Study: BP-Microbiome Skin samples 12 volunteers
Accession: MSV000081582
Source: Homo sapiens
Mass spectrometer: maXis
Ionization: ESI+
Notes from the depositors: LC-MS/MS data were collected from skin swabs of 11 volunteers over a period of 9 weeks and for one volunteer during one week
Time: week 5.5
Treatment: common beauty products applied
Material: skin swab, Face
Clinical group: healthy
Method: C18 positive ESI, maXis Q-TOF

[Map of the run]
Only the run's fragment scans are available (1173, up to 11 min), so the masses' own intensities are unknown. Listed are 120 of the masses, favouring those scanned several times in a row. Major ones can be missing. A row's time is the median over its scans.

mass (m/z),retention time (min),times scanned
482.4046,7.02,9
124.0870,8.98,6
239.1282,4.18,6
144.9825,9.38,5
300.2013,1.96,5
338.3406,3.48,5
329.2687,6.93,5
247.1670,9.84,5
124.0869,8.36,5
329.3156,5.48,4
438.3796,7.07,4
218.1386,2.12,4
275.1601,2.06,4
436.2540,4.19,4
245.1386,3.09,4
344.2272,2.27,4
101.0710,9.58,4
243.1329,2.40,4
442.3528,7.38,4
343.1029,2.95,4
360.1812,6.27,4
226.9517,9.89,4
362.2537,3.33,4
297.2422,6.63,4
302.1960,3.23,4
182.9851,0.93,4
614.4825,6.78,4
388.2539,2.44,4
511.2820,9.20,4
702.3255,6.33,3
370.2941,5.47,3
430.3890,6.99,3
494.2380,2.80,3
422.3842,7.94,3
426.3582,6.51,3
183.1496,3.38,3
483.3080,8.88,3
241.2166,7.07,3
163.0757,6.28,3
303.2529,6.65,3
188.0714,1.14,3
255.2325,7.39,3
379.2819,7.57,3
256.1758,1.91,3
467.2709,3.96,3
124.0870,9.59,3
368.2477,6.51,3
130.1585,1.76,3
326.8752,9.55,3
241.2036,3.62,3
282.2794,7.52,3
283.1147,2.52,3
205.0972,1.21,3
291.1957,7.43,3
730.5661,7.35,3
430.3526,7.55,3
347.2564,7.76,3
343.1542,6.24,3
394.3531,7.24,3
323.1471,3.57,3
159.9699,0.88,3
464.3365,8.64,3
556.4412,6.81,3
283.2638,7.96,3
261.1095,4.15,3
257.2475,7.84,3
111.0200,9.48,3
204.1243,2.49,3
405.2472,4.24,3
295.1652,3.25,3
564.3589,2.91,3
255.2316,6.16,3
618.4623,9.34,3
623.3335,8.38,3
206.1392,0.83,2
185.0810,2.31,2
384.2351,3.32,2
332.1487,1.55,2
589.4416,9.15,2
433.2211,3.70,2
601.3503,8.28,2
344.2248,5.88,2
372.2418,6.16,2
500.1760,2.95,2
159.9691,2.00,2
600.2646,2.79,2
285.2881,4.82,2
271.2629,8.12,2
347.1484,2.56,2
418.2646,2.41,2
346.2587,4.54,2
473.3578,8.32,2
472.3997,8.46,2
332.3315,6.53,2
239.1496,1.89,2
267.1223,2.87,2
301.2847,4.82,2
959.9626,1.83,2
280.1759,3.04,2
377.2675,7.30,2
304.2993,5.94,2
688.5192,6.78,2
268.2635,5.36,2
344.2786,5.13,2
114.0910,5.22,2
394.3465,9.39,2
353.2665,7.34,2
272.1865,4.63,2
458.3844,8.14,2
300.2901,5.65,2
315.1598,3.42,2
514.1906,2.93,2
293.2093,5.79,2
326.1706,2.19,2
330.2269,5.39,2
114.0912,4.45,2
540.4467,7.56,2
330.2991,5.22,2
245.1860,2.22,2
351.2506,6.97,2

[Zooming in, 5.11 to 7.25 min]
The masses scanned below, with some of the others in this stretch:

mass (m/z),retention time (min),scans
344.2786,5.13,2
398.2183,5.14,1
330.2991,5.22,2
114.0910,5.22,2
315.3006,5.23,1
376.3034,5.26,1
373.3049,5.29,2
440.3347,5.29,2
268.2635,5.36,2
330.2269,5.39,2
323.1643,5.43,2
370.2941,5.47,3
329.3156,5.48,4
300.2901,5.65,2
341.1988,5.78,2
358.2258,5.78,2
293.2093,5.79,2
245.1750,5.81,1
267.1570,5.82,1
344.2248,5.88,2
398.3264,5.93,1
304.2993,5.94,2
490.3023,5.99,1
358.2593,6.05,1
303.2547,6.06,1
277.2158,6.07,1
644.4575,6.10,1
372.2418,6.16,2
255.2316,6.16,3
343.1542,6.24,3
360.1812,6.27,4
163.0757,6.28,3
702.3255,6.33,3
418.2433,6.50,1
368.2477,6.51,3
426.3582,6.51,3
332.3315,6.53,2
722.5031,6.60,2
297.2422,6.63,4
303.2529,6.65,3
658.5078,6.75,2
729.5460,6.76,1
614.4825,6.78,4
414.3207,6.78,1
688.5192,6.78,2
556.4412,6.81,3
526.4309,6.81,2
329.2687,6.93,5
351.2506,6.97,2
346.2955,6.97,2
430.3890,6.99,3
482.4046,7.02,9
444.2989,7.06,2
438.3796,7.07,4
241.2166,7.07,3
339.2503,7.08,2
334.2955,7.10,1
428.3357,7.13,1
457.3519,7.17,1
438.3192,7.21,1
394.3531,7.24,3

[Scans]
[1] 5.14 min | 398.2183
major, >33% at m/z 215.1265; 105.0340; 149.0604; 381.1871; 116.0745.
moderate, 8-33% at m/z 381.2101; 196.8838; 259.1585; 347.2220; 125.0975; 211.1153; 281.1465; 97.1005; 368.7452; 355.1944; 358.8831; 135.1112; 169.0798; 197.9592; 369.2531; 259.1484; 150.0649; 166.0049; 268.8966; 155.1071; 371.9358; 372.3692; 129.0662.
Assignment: Ion formula probably C20H32NO7+. The call may need more than this one scan. Some main peaks are unassigned, so the spectrum may be mixed.

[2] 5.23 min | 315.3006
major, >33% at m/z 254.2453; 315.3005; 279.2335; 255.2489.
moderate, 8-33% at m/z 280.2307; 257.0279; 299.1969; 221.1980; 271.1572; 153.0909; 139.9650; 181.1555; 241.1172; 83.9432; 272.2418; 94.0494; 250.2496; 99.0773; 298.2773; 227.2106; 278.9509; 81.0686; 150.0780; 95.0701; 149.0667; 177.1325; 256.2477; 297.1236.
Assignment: Ion formula probably C18H39N2O2+. This ion alone may not settle the call. Some main peaks are unassigned, so the spectrum may be mixed.

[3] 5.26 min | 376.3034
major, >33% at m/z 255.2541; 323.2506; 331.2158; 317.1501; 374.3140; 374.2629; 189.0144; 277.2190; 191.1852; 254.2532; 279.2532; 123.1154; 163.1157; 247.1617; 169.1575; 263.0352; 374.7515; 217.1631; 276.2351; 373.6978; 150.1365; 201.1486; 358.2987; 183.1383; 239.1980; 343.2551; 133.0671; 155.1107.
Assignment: Ion formula probably C20H42NO5+. A better scan would help confirm this. Some main peaks are unassigned, so the spectrum may be mixed.

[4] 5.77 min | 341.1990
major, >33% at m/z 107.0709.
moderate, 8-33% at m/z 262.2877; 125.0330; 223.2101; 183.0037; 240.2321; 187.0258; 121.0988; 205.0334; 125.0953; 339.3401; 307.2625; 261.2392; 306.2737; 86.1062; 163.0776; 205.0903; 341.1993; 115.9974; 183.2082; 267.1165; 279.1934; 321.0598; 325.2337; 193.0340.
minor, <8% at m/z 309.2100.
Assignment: Ion formula C15H33O6S+; adduct and structure open. A better scan would help confirm this. Some main peaks are unassigned, so the spectrum may be mixed.

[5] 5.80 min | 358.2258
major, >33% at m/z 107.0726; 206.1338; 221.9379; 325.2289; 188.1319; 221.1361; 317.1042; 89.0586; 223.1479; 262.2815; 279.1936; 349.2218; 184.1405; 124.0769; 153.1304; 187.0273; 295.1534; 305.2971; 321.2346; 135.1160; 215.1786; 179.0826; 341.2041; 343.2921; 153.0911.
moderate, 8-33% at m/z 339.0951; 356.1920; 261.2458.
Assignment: Ion formula C15H36NO6S+; adduct and structure open. A better scan would help confirm this. Some main peaks are unassigned, so the spectrum may be mixed.

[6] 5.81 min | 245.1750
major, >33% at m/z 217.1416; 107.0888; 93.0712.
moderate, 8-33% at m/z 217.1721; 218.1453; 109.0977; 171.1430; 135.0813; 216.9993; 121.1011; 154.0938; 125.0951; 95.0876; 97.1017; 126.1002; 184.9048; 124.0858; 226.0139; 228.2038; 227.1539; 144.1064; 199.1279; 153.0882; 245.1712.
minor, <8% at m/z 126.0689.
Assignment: Tentatively Diethyl azelate, CCOC(=O)CCCCCCCC(=O)OCC (C13H24O4, [M+H]+). Some main peaks are unassigned, so the spectrum may be mixed.

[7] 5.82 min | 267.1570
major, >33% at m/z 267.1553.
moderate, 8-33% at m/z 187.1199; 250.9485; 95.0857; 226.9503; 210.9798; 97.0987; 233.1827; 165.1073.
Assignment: Comes out with scan 6, and the two masses fit one molecule, C13H24O4, as [M+H]+ there and [M+Na]+ here. So this ion is probably C13H24NaO4+.

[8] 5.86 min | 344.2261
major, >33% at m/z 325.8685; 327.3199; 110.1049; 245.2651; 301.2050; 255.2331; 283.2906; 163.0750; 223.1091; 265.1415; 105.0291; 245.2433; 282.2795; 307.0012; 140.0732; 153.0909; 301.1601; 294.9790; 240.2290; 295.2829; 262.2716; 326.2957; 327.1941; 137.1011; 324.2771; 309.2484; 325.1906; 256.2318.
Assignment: Ion formula probably C14H34NO8+. The call may need more than this one scan. Some main peaks are unassigned, so the spectrum may be mixed.

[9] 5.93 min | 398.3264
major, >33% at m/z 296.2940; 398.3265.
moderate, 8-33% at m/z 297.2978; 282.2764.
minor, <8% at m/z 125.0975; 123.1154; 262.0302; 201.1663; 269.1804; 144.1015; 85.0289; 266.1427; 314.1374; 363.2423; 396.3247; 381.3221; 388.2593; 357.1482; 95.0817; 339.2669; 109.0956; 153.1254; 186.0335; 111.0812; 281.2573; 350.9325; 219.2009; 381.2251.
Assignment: Ion formula probably C23H44NO4+. Confidence 0.72.
Peak formulas, by exact mass:
m/z 85.0289 C4H5O2+
m/z 111.0812 C7H11O+
m/z 123.1154 C9H15+
m/z 144.1015 C7H14NO2+
m/z 282.2764 C18H36NO+
m/z 296.2940 C19H38NO+
m/z 398.3265 C23H44NO4+ (precursor)

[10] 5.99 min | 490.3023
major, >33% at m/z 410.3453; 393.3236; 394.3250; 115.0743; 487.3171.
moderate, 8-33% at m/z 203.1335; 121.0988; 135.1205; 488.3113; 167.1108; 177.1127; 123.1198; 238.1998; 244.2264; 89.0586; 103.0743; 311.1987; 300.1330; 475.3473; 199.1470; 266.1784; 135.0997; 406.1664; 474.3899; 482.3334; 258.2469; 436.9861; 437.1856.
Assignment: Ion formula C21H48NO9S+; adduct and structure open. A better scan would help confirm this.

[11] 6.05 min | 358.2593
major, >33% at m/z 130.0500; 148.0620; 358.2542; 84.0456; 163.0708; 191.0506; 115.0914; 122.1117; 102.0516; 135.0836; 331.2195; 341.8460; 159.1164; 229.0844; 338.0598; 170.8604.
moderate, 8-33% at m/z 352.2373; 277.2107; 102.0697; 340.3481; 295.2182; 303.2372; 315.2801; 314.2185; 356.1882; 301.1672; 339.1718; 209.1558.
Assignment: Fragments with one fitting formula: 130.0500 C5H8NO3+, 84.0456 C4H6NO+. No formula scored well. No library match.

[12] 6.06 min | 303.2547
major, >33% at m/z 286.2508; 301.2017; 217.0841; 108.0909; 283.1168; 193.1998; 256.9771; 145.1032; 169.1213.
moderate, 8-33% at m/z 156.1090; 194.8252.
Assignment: Ion formula probably C17H35O4+. A better scan would help confirm this. Some main peaks are unassigned, so the spectrum may be mixed.

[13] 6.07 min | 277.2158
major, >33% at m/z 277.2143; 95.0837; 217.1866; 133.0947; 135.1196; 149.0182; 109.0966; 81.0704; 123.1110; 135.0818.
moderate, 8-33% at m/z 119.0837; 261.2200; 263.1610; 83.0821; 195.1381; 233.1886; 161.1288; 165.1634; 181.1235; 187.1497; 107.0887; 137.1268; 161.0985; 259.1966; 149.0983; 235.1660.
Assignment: Ion formula probably C18H29O2+. Some main peaks are unassigned, so the spectrum may be mixed.

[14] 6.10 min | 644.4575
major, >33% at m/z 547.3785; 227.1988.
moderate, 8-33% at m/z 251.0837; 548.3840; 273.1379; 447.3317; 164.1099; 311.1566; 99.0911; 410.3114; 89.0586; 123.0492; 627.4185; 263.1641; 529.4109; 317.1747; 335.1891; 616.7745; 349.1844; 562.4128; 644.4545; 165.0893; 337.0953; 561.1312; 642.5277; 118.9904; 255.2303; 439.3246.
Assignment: Fragments with one fitting formula: 99.0911 C5H11N2+, 89.0586 C4H9O2+. No formula scored well. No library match.

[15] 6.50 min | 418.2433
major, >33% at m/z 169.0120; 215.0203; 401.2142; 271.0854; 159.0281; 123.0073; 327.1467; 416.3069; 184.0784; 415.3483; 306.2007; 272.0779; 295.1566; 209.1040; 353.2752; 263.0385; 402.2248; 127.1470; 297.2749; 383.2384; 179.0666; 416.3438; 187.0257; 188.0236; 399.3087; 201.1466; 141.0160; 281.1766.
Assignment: Neutral losses: NH3 to 401.2142. Fragments with one fitting formula: 127.1470 C9H19+. No formula scored well. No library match.

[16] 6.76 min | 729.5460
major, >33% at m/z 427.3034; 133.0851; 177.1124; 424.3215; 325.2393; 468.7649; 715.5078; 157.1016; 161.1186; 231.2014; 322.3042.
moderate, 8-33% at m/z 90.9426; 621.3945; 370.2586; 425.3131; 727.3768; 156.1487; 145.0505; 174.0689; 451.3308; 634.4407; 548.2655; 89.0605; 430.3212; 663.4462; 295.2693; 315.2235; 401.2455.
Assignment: Ion formula probably C36H77N2O12+. This ion alone may not settle the call. Some main peaks are unassigned, so the spectrum may be mixed.

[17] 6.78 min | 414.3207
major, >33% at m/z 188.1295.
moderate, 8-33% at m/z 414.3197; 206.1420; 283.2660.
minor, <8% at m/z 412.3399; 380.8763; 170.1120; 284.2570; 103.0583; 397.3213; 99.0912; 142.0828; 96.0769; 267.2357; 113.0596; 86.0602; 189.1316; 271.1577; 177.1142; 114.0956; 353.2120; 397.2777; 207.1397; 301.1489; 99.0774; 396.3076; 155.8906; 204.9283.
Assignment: Fragments with one fitting formula: 99.0912 C5H11N2+, 86.0602 C4H8NO+. No formula scored well. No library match.

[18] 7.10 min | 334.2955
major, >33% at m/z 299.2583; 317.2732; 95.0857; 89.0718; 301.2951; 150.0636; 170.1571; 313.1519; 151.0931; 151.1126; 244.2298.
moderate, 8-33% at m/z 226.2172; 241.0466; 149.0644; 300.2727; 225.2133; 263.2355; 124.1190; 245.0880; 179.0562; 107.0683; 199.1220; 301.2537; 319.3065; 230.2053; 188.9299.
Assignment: A weak lead: MG 15:0, C18H36O4, [M+NH4]+. Some main peaks are unassigned, so the spectrum may be mixed.

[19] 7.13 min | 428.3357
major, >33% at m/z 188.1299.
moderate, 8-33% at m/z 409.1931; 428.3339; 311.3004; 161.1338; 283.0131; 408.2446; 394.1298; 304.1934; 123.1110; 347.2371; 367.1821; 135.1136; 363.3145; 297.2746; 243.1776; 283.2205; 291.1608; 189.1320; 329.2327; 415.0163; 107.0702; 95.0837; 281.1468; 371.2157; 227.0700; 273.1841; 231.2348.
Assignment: Ion formula probably C24H46NO5+. A better scan would help confirm this. Some main peaks are unassigned, so the spectrum may be mixed.

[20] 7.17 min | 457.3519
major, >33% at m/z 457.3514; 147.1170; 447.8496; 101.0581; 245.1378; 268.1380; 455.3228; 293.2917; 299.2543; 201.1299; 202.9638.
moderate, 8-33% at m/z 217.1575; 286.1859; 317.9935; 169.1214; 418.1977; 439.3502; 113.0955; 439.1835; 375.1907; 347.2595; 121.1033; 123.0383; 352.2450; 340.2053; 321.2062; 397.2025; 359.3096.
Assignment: Fragments with one fitting formula: 147.1170 C11H15+. No formula scored well. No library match.

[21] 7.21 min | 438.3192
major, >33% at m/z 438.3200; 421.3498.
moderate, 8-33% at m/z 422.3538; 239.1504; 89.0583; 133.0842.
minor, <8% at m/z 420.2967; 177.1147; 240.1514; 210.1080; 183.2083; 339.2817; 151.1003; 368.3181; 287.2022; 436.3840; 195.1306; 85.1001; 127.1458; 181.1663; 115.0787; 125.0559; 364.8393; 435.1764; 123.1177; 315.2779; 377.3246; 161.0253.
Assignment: Ion formula C23H45NNaO5+; adduct and structure open. This ion alone may not settle the call.

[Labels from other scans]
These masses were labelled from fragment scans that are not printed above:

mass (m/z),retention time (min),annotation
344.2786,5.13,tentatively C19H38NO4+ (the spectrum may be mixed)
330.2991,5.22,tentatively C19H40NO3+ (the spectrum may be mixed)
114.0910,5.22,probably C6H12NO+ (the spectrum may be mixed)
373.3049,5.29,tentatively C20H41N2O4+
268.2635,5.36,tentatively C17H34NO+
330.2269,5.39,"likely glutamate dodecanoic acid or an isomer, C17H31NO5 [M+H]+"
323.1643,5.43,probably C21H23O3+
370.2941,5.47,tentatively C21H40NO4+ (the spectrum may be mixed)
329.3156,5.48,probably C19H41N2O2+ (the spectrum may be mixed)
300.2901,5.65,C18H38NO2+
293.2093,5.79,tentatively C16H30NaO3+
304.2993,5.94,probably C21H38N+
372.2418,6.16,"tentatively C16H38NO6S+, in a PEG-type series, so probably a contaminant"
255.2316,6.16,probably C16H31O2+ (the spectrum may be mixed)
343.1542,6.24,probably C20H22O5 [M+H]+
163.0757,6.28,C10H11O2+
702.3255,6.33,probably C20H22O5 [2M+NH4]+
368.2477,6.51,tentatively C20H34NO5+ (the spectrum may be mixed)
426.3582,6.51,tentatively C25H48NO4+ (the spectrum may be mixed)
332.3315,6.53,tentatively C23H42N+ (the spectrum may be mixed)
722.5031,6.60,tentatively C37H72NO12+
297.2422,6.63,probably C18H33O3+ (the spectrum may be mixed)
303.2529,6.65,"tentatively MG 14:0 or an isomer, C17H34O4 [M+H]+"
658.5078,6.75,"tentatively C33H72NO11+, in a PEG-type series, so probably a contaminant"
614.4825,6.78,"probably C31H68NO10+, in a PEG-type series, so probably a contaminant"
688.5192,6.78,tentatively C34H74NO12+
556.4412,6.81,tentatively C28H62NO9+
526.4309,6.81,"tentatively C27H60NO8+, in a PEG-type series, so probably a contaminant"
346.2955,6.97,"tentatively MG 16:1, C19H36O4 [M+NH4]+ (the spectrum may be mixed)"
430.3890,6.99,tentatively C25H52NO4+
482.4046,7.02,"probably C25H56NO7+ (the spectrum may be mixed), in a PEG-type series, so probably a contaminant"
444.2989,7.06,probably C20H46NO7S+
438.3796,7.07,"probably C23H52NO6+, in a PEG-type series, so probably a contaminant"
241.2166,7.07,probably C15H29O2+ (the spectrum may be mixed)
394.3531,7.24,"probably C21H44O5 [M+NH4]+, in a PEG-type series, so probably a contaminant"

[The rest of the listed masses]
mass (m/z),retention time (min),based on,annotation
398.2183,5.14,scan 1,tentatively C20H32NO7+ (the spectrum may be mixed)
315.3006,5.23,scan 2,tentatively C18H39N2O2+ (the spectrum may be mixed)
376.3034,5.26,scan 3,tentatively C20H42NO5+ (the spectrum may be mixed)
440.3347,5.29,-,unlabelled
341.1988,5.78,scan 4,probably C15H33O6S+ (the spectrum may be mixed)
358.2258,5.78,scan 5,probably C15H36NO6S+ (the spectrum may be mixed)
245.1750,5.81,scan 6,"tentatively Diethyl azelate, C13H24O4 [M+H]+ (the spectrum may be mixed), usually a lab contaminant"
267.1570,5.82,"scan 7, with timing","probably [M+Na]+ of the molecule that gives 245.1750 (tentatively Diethyl azelate), usually a lab contaminant"
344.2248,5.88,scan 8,tentatively C14H34NO8+ (the spectrum may be mixed)
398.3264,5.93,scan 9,tentatively C23H44NO4+
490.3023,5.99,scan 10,probably C21H48NO9S+
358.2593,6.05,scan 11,unlabelled
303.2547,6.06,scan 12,tentatively C17H35O4+ (the spectrum may be mixed)
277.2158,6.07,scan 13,tentatively C18H29O2+ (the spectrum may be mixed)
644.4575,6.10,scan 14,unlabelled
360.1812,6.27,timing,probably [M+NH4]+ of the molecule that gives 343.1542 (C20H22O5)
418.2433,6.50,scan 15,unlabelled
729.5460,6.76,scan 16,tentatively C36H77N2O12+ (the spectrum may be mixed)
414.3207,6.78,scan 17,unlabelled
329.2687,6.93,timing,probably [M+H]+ of the molecule that gives 346.2955 (tentatively MG 16:1)
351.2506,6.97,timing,probably [M+Na]+ of the molecule that gives 346.2955 (tentatively MG 16:1)
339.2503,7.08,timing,probably [M+Na]+ of the molecule that gives 334.2955 (tentatively MG 15:0)
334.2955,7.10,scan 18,"tentatively MG 15:0, C18H36O4 [M+NH4]+ (the spectrum may be mixed)"
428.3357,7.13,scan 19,tentatively C24H46NO5+ (the spectrum may be mixed)
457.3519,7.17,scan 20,unlabelled
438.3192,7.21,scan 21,probably C23H45NNaO5+

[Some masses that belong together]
- At 5.81 min, 2 masses probably come from one molecule, tentatively Diethyl azelate (C13H24O4), usually a lab contaminant: 245.1750 [M+H]+ and 267.1570 [M+Na]+.
- At 6.24 min, 2 masses probably come from one molecule, C20H22O5: 343.1542 [M+H]+ and 360.1812 [M+NH4]+.
- At 6.97 min, 3 masses probably come from one molecule, tentatively MG 16:1 (C19H36O4): 346.2955 [M+NH4]+, 329.2687 [M+H]+ and 351.2506 [M+Na]+.
- At 7.10 min, 2 masses probably come from one molecule, tentatively MG 15:0 (C18H36O4): 334.2955 [M+NH4]+ and 339.2503 [M+Na]+.